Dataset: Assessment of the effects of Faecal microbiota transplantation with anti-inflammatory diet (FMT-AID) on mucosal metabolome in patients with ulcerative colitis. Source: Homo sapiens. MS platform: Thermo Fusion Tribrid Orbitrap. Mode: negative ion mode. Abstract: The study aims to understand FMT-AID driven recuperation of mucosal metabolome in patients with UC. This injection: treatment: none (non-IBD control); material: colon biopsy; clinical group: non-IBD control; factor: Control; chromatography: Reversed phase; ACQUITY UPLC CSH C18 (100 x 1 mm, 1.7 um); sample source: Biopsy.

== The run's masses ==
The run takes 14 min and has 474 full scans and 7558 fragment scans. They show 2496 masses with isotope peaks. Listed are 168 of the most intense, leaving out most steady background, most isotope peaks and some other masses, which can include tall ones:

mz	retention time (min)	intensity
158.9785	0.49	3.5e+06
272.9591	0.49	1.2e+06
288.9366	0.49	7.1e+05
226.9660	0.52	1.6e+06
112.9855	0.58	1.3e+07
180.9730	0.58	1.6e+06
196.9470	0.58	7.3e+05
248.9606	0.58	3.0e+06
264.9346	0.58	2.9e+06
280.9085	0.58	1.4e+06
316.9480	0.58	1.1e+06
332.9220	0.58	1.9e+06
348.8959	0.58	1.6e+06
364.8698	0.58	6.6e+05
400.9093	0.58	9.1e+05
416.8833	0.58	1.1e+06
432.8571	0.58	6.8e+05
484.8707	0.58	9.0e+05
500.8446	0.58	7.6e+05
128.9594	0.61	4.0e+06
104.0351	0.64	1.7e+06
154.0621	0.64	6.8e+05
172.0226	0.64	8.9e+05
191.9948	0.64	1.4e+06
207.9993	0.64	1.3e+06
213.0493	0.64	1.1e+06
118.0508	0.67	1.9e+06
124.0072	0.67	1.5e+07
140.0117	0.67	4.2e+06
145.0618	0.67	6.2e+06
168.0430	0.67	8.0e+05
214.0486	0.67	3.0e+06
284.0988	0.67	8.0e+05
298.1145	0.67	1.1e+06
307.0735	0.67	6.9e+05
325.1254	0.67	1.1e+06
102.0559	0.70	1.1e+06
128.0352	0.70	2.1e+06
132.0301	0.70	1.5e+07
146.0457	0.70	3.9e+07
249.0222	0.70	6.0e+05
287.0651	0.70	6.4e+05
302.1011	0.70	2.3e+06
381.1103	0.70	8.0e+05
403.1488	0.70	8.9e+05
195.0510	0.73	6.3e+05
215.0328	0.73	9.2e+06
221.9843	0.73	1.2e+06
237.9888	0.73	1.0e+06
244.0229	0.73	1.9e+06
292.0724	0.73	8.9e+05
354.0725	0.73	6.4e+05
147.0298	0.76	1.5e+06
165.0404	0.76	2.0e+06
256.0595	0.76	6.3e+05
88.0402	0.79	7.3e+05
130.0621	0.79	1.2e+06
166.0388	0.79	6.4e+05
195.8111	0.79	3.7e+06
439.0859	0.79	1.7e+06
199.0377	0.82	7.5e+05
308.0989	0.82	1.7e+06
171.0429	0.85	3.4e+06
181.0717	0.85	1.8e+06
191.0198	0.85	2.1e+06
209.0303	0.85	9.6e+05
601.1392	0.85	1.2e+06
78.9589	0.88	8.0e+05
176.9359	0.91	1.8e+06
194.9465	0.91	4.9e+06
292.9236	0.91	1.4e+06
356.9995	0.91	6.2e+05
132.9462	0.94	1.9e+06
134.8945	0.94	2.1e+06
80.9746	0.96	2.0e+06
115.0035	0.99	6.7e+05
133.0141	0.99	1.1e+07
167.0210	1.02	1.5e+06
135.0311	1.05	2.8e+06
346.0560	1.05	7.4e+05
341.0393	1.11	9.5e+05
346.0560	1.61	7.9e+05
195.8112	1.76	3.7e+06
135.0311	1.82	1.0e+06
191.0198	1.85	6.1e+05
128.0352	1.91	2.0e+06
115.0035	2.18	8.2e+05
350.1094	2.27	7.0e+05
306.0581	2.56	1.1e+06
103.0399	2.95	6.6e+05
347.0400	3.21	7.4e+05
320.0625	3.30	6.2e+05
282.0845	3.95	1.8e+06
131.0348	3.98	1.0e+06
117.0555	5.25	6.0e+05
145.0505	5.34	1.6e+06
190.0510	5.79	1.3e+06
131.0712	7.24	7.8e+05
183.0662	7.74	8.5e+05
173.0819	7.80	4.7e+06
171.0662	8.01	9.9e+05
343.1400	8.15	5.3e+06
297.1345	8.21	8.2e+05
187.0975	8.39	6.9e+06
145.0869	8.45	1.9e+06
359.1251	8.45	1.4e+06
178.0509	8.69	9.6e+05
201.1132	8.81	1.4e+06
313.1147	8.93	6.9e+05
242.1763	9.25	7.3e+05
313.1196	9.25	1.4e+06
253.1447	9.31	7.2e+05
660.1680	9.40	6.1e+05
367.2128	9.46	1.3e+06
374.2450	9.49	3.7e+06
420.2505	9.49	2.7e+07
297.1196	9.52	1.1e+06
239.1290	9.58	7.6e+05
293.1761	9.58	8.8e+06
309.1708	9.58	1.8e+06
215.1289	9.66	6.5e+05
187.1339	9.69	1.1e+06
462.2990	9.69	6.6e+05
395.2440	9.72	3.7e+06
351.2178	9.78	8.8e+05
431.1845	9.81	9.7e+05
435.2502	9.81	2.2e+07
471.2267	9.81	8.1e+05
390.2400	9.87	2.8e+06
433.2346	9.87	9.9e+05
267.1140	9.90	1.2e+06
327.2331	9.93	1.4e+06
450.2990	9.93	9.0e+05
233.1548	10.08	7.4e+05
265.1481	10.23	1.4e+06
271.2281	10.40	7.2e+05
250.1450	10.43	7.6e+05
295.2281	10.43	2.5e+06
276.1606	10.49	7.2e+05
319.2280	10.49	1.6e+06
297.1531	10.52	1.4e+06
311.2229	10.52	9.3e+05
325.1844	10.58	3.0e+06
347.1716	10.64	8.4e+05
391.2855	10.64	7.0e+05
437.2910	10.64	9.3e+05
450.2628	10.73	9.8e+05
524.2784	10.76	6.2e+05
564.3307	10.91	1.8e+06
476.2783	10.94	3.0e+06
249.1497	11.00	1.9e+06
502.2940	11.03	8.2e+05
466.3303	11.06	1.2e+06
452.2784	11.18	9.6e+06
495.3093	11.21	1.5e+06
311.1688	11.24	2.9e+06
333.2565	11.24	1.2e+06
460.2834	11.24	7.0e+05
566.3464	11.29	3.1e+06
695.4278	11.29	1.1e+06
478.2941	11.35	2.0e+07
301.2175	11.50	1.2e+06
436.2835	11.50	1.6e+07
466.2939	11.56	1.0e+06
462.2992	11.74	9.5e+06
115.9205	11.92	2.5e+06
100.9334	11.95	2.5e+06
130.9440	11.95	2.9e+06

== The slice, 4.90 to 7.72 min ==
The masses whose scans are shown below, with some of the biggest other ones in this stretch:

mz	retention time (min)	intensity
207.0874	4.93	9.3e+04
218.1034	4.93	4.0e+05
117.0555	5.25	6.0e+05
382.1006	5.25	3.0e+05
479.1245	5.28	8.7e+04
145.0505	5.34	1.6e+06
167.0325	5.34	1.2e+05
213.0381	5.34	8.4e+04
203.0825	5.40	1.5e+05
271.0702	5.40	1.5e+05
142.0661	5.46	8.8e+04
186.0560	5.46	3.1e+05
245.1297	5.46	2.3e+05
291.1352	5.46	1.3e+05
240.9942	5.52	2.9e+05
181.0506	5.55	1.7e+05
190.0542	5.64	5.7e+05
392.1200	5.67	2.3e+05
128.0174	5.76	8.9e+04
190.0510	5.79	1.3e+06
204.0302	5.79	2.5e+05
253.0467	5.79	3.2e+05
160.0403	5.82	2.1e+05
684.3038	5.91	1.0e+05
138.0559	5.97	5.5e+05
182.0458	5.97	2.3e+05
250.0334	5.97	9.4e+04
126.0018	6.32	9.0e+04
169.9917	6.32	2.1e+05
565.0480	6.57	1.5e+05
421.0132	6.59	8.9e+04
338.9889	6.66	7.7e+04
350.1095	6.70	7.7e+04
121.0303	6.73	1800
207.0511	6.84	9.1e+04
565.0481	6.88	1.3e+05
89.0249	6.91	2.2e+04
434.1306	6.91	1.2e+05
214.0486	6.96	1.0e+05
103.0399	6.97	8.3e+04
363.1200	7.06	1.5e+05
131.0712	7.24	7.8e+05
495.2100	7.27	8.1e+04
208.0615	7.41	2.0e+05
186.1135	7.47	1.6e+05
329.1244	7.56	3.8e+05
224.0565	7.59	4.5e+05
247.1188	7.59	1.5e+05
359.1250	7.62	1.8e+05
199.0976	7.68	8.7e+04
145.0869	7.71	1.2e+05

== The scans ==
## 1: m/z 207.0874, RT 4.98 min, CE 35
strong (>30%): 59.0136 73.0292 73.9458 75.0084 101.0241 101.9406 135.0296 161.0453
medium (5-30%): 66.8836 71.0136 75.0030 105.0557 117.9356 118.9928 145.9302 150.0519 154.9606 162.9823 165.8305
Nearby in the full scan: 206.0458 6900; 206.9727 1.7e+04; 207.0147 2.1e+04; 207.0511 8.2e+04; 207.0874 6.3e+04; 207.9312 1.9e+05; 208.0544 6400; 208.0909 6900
Composition C8H15O6-; not identified further. Confidence 0.94. The spectrum may be mixed.
Peaks: 161.0453 = C6H9O5- (C2H6O lost); 135.0296 = C4H7O5- (C4H8O lost); 105.0557 = C4H9O3-; 101.0241 = C4H5O3-; 75.0084 = C2H3O3-; 73.0292 = C3H5O2-; 71.0136 = C3H3O2-; 59.0136 = C2H3O2-

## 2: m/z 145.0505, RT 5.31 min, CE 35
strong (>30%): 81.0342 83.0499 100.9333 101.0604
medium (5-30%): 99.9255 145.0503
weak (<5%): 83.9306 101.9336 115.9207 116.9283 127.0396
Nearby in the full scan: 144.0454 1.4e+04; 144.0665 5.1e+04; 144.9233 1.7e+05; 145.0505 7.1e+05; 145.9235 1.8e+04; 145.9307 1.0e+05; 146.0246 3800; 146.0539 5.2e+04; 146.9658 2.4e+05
Composition C6H9O4-; not identified further. Confidence 1.00. Likely class: Fatty Acyls.
Peaks: 145.0503 = C6H9O4- (precursor); 101.0604 = C5H9O2- (CO2 lost); 83.0499 = C5H7O- (CH2O3 lost); 81.0342 = C5H5O- (CH2O2 + H2O lost)

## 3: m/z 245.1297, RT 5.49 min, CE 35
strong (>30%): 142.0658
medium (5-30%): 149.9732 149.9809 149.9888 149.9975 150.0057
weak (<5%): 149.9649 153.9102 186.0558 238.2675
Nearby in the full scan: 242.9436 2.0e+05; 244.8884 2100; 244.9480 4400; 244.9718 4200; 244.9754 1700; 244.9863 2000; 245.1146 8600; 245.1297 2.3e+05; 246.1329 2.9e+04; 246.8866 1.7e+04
[M-H]- of C14H18N2O2, probably Hypaphorine, C[N+](C)(C)C(Cc1c[nH]c2ccccc12)C(=O)O. A better scan would help confirm this. Confidence 0.73.
Peaks: 186.0558 = C11H8NO2- (C3H9N lost); 142.0658 = C10H8N-
Candidates, with the chance of each: Hypaphorine, C[N+](C)(C)C(Cc1c[nH]c2ccccc12)C(=O)O as [M-H]-: 0.73; 3-(1H-indol-3-yl)-2-(propylamino)propanoic acid, CCCNC(Cc1c[nH]c2ccccc12)C(=O)O as [M-H]-: 0.08; something else: 0.19

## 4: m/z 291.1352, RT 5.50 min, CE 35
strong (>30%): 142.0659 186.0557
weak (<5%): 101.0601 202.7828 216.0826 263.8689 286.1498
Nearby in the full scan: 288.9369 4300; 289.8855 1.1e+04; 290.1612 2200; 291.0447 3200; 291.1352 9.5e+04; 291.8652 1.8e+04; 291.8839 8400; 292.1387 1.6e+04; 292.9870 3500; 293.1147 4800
Appears at about the same time as scan 3, and the two masses fit one molecule, C14H18N2O2, as [M-H]- there and [M+HCOO]- here. That would make the ion C15H19N2O4-.
Peaks: 186.0557 = C11H8NO2-; 142.0659 = C10H8N-

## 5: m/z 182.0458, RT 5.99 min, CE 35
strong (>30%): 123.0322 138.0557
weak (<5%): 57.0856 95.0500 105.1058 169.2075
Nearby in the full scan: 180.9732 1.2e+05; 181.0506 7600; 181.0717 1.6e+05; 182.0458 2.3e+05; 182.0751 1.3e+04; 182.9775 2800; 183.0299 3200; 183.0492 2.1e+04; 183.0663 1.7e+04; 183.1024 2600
C8H8NO4-; most likely C8H9NO4 as [M-H]-. No structure assigned. Confidence 0.99.
Peaks: 138.0557 = C7H8NO2- (CO2 lost); 123.0322 = C6H5NO2-•

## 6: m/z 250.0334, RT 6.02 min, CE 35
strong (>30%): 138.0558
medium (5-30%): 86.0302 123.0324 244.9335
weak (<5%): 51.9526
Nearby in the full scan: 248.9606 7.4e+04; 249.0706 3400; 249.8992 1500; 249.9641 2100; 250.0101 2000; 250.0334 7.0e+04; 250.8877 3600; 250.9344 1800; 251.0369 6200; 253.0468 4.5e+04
Appears at about the same time as scan 5, and together they fit one molecule, C8H9NO4, as [M-H]- there and [M-H+HCOONa]- here. So this ion is probably C9H9NNaO6-.
Peaks: 138.0558 = C7H8NO2-; 123.0324 = C6H5NO2-•

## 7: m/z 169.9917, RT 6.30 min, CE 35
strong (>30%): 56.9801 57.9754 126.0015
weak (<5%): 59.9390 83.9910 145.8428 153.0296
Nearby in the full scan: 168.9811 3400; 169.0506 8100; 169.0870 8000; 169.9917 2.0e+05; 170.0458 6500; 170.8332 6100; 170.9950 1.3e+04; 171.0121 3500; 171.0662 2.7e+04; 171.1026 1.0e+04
C6H4NO3S-; most likely C6H5NO3S as [M-H]-. No structure assigned. Confidence 0.99.
Peaks: 126.0015 = C5H4NOS- (CO2 lost); 83.9910 = C3H2NS- (C3H2O3 lost); 57.9754 = CNS-; 56.9801 = C2HS-
Candidates for C6H5NO3S [M-H]-, with the chance of each: 2-acetyl-1,3-thiazole-4-carboxylic acid, CC(=O)c1nc(C(=O)O)cs1: 0.23; 5-acetyl-1,3-thiazole-2-carboxylic acid, CC(=O)c1cnc(C(=O)O)s1: 0.04; 2-acetyl-1,3-thiazole-5-carboxylic acid, CC(=O)c1ncc(C(=O)O)s1: 0.03; something else: 0.70

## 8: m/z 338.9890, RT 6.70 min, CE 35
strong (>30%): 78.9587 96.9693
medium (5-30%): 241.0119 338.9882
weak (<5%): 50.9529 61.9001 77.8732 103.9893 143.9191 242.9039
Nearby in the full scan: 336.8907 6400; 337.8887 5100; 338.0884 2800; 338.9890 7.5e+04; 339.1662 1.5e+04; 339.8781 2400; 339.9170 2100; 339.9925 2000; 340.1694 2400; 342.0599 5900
C6H13O12P2-; most likely C6H14O12P2 as [M-H]-. No structure assigned. Confidence 0.97.
Peaks: 338.9882 = C6H13O12P2- (precursor); 241.0119 = C6H10O8P- (H3PO4 lost); 96.9693 = H2O4P-; 78.9587 = O3P-

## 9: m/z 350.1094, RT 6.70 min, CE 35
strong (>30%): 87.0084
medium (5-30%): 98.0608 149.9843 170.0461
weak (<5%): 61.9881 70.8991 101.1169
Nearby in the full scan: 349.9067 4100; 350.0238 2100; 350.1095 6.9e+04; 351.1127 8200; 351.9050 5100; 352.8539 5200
C13H20NO10-; most likely C13H21NO10 as [M-H]-. No structure assigned. Confidence 0.95. Likely class: Organooxygen compounds.
Peaks: 170.0461 = C7H8NO4-; 98.0608 = C5H8NO-; 87.0084 = C3H3O3-
Candidates for C13H21NO10 [M-H]-, with the chance of each: N-Acetyl-9-O-acetylneuraminic acid, CC(=O)NC1C(O)CC(O)(C(=O)O)OC1C(O)C(O)COC(C)=O: 0.49; 7-O-Acetyl-N-acetylneuraminic acid, CC(=O)NC1C(O)CC(O)(C(=O)O)OC1C(OC(C)=O)C(O)CO: 0.14; CC(=O)NC1C(O)CC(O)(C(=O)O)OC1C(O)C(CO)OC(C)=O: 0.05; CC(=O)NC1C(OC(C)=O)CC(O)(C(=O)O)OC1C(O)C(O)CO: 0.04; something else: 0.28

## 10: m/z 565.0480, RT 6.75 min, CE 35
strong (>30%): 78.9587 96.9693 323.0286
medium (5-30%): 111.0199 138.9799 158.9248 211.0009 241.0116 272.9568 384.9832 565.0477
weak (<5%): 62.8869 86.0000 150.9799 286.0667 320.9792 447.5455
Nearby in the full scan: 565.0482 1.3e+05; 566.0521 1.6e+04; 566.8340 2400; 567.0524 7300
Putatively Uridine diphosphate glucose (C15H24N2O17P2, [M-H]-): O=P(O)(OCC1OC(n2ccc(O)nc2=O)C(O)C1O)OP(=O)(O)OC1OC(CO)C(O)C(O)C1O A positional isomer or stereoisomer could give the same spectrum.
Peaks: 565.0477 = C15H23N2O17P2- (precursor); 384.9832 = C9H11N2O11P2-; 241.0116 = C6H10O8P-; 211.0009 = C5H8O7P-; 150.9799 = C3H4O5P-; 138.9799 = C2H4O5P-; 111.0199 = C4H3N2O2-; 96.9693 = H2O4P-; 78.9587 = O3P-

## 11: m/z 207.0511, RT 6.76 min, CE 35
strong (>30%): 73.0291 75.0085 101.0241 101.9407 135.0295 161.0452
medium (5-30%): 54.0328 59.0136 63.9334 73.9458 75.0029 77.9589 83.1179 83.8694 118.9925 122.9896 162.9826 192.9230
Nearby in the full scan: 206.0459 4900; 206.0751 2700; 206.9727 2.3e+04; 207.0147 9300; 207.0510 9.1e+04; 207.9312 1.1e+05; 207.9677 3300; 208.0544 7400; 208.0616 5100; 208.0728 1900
Composition C7H11O7-; not identified further. Confidence 1.00. Likely class: Organooxygen compounds.
Peaks: 161.0452 = C6H9O5- (CH2O2 lost); 135.0295 = C4H7O5- (C3H4O2 lost); 101.0241 = C4H5O3-; 75.0085 = C2H3O3-; 73.0291 = C3H5O2-; 59.0136 = C2H3O2-

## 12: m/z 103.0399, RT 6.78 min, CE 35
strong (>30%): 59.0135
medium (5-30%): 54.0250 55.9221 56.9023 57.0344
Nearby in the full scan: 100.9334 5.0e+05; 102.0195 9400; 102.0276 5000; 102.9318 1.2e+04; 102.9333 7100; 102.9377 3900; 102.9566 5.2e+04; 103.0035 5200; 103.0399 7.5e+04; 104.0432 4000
Composition C4H7O3-; not identified further. Confidence 0.92.
Peaks: 59.0135 = C2H3O2- (C2H4O lost); 57.0344 = C3H5O- (CH2O2 lost)

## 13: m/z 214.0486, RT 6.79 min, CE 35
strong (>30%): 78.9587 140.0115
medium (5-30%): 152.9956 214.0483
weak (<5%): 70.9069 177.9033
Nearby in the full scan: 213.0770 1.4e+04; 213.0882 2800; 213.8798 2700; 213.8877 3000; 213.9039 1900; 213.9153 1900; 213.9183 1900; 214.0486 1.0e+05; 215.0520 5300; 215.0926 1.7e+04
Composition C5H13NO6P-; not identified further. Confidence 1.00. Likely class: Glycerophospholipids.
Peaks: 214.0483 = C5H13NO6P- (precursor); 152.9956 = C3H6O5P- (C2H7NO lost); 140.0115 = C2H7NO4P- (C3H6O2 lost); 78.9587 = O3P-

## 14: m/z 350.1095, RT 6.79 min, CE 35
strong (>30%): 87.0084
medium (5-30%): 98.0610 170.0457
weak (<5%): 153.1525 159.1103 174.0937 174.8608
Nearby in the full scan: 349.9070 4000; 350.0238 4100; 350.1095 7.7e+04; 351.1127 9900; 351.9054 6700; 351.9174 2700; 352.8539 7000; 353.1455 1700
C13H20NO10-; most likely C13H21NO10 as [M-H]-. No structure assigned. Confidence 0.95. Likely class: Organooxygen compounds.
Peaks: 170.0457 = C7H8NO4-; 98.0610 = C5H8NO-; 87.0084 = C3H3O3-
Candidates for C13H21NO10 [M-H]-, with the chance of each: N-Acetyl-9-O-acetylneuraminic acid, CC(=O)NC1C(O)CC(O)(C(=O)O)OC1C(O)C(O)COC(C)=O: 0.47; 7-O-Acetyl-N-acetylneuraminic acid, CC(=O)NC1C(O)CC(O)(C(=O)O)OC1C(OC(C)=O)C(O)CO: 0.10; CC(=O)NC(C(O)CC(=O)C(=O)O)C(O)C(O)C(O)COC(C)=O: 0.05; CC(=O)NC1C(O)CC(O)(C(=O)O)OC1C(O)C(CO)OC(C)=O: 0.04; CC(=O)NC1C(OC(C)=O)CC(O)(C(=O)O)OC1C(O)C(O)CO: 0.03; something else: 0.31

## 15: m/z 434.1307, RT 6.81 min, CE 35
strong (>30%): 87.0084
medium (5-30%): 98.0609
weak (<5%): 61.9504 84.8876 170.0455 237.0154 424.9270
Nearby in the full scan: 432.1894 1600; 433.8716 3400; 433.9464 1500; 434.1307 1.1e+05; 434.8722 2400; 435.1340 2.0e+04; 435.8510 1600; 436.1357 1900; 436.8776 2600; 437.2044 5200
Tentative composition C17H24NO12-. Confidence 0.72.
Peaks: 170.0455 = C7H8NO4-; 98.0609 = C5H8NO-; 87.0084 = C3H3O3-
Candidates for C17H25NO12 [M-H]-, with the chance of each: CC(=O)NC1C(O)CC(O)(C(=O)O)OC1C(OC(C)=O)C(COC(C)=O)OC(C)=O: 0.33; something else: 0.67

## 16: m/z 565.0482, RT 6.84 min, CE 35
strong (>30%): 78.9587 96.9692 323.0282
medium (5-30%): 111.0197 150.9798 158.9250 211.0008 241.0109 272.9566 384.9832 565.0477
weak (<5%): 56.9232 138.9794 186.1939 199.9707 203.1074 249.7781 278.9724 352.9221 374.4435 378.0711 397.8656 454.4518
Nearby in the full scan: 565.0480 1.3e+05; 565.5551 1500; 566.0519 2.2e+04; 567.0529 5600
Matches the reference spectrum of Uridine diphosphate glucose. Formula C15H24N2O17P2, ion [M-H]-, structure O(P(=O)(O)OCC1OC(n2ccc(O)nc2=O)C(O)C1O)P(=O)(O)OC1OC(CO)C(O)C(O)C1O. Stereochemistry is not determined. Compound class: Nucleosides, nucleotides, and analogues > Pyrimidine nucleotides.
Peaks: 565.0477 = C15H23N2O17P2- (precursor); 384.9832 = C9H11N2O11P2-; 323.0282 = C9H12N2O9P-; 272.9566 = C5H7O9P2-; 241.0109 = C6H10O8P-; 211.0008 = C5H8O7P-; 150.9798 = C3H4O5P-; 138.9794 = C2H4O5P-; 111.0197 = C4H3N2O2-; 96.9692 = H2O4P-; 78.9587 = O3P-

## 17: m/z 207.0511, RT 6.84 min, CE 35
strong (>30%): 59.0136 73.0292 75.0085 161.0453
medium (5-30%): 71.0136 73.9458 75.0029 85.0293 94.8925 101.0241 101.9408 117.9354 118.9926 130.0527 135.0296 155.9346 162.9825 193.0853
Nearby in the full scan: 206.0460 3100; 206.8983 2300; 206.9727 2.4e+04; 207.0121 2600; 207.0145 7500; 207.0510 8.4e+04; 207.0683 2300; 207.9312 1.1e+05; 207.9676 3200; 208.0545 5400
Composition C7H11O7-; not identified further. Confidence 1.00. Likely class: Organooxygen compounds.
Peaks: 161.0453 = C6H9O5- (CH2O2 lost); 135.0296 = C4H7O5- (C3H4O2 lost); 101.0241 = C4H5O3-; 85.0293 = C4H5O2-; 75.0085 = C2H3O3-; 73.0292 = C3H5O2-; 71.0136 = C3H3O2-; 59.0136 = C2H3O2-

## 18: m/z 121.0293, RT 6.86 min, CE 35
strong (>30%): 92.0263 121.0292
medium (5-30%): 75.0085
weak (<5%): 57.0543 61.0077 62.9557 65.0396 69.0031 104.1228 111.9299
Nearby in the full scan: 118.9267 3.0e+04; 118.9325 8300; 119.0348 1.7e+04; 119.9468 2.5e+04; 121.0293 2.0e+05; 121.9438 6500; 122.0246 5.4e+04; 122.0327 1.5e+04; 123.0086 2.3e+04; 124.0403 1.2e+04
Composition C7H5O2-; not identified further. Confidence 0.95. Likely class: Organooxygen compounds.
Peaks: 121.0292 = C7H5O2- (precursor); 92.0263 = C6H4O-•; 65.0396 = C5H5- (C2O2 lost)

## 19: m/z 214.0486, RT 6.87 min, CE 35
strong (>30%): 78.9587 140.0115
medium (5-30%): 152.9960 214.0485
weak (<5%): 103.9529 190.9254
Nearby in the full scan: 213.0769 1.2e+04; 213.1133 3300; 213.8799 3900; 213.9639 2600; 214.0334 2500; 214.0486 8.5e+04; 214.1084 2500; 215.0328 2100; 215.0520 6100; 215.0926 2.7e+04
Composition C5H13NO6P-; not identified further. Confidence 1.00. Likely class: Glycerophospholipids.
Peaks: 214.0485 = C5H13NO6P- (precursor); 152.9960 = C3H6O5P- (C2H7NO lost); 140.0115 = C2H7NO4P- (C3H6O2 lost); 78.9587 = O3P-

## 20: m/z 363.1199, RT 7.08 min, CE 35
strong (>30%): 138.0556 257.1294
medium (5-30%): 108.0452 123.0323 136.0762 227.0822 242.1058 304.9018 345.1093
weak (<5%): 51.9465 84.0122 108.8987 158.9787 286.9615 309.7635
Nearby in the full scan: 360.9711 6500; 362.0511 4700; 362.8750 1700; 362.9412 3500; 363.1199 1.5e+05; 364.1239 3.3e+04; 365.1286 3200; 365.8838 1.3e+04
Tentative composition C17H19N2O7-. Confidence 0.57.
Peaks: 345.1093 = C17H17N2O6- (H2O lost); 257.1294 = C15H17N2O2-; 242.1058 = C14H14N2O2-•; 227.0822 = C13H11N2O2-; 138.0556 = C7H8NO2-; 136.0762 = C8H10NO-; 108.0452 = C6H6NO-

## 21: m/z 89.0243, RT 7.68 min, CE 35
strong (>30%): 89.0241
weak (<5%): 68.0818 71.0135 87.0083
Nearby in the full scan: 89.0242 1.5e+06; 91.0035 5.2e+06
C3H5O3-; most likely C3H6O3 as [M-H]-. No structure assigned. Confidence 0.99.
Peaks: 89.0241 = C3H5O3- (precursor); 71.0135 = C3H3O2- (H2O lost)
Candidates for C3H6O3 [M-H]-, with the chance of each: Lactic acid, CC(O)C(=O)O: 0.28; Dihydroxyacetone, O=C(CO)CO: 0.13; something else: 0.59

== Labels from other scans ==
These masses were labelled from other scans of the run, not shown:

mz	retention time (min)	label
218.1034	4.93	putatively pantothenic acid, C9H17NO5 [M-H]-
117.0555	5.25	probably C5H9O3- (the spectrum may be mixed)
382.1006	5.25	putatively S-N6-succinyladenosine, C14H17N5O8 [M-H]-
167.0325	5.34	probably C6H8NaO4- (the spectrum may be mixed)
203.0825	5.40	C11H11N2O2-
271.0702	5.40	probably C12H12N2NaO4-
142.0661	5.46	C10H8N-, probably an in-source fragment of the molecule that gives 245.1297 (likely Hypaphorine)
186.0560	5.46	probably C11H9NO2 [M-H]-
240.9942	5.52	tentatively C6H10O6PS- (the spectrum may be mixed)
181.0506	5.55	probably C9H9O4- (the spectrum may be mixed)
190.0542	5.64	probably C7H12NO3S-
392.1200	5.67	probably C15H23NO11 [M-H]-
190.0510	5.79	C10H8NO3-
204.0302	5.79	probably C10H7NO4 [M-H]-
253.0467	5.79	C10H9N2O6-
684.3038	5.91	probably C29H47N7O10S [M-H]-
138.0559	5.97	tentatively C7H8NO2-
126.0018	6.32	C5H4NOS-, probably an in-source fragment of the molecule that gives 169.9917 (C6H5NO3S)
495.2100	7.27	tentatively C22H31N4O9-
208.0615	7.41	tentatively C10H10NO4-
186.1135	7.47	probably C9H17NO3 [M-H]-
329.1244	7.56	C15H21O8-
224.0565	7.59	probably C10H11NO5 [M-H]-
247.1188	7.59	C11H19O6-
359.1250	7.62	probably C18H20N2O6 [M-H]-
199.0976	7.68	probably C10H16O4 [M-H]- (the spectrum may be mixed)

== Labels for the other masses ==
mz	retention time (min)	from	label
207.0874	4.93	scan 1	C8H15O6- (the spectrum may be mixed)
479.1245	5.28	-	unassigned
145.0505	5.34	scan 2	C6H9O4-
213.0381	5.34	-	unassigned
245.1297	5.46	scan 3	likely Hypaphorine, C14H18N2O2 [M-H]-
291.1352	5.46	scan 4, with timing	probably [M+HCOO]- of the molecule that gives 245.1297 (likely Hypaphorine)
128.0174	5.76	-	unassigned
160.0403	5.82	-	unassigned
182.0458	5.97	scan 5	probably C8H9NO4 [M-H]-
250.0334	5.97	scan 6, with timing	probably [M-H+HCOONa]- of the molecule that gives 182.0458 (C8H9NO4)
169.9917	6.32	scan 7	probably C6H5NO3S [M-H]-
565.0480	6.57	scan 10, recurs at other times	putatively Uridine diphosphate glucose or an isomer, C15H24N2O17P2 [M-H]- (perhaps background, or a peak's tail)
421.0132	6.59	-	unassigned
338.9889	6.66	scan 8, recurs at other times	probably C6H14O12P2 [M-H]- (perhaps background, or a peak's tail)
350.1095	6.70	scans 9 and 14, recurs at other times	probably C13H21NO10 [M-H]- (perhaps background, or a peak's tail)
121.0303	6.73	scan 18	C7H5O2-
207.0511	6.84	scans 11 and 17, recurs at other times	C7H11O7- (perhaps background, or a peak's tail)
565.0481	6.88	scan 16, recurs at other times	putatively Uridine diphosphate glucose or an isomer, C15H24N2O17P2 [M-H]- (perhaps background, or a peak's tail)
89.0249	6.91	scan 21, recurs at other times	probably C3H6O3 [M-H]- (perhaps background, or a peak's tail)
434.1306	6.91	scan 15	tentatively C17H24NO12-
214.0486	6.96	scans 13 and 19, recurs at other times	C5H13NO6P- (perhaps background, or a peak's tail)
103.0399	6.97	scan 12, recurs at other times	C4H7O3- (perhaps background, or a peak's tail)
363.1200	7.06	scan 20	tentatively C17H19N2O7-
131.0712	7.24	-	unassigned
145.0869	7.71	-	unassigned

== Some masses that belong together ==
- At 5.46 min, 3 masses probably come from one molecule, likely Hypaphorine (C14H18N2O2): 245.1297 [M-H]-, 291.1352 [M+HCOO]- and 142.0661 fragment.
- At 5.97 min, 2 masses probably come from one molecule, C8H9NO4: 182.0458 [M-H]- and 250.0334 [M-H+HCOONa]-.
- At 6.32 min, 2 masses probably come from one molecule, C6H5NO3S: 169.9917 [M-H]- and 126.0018 fragment.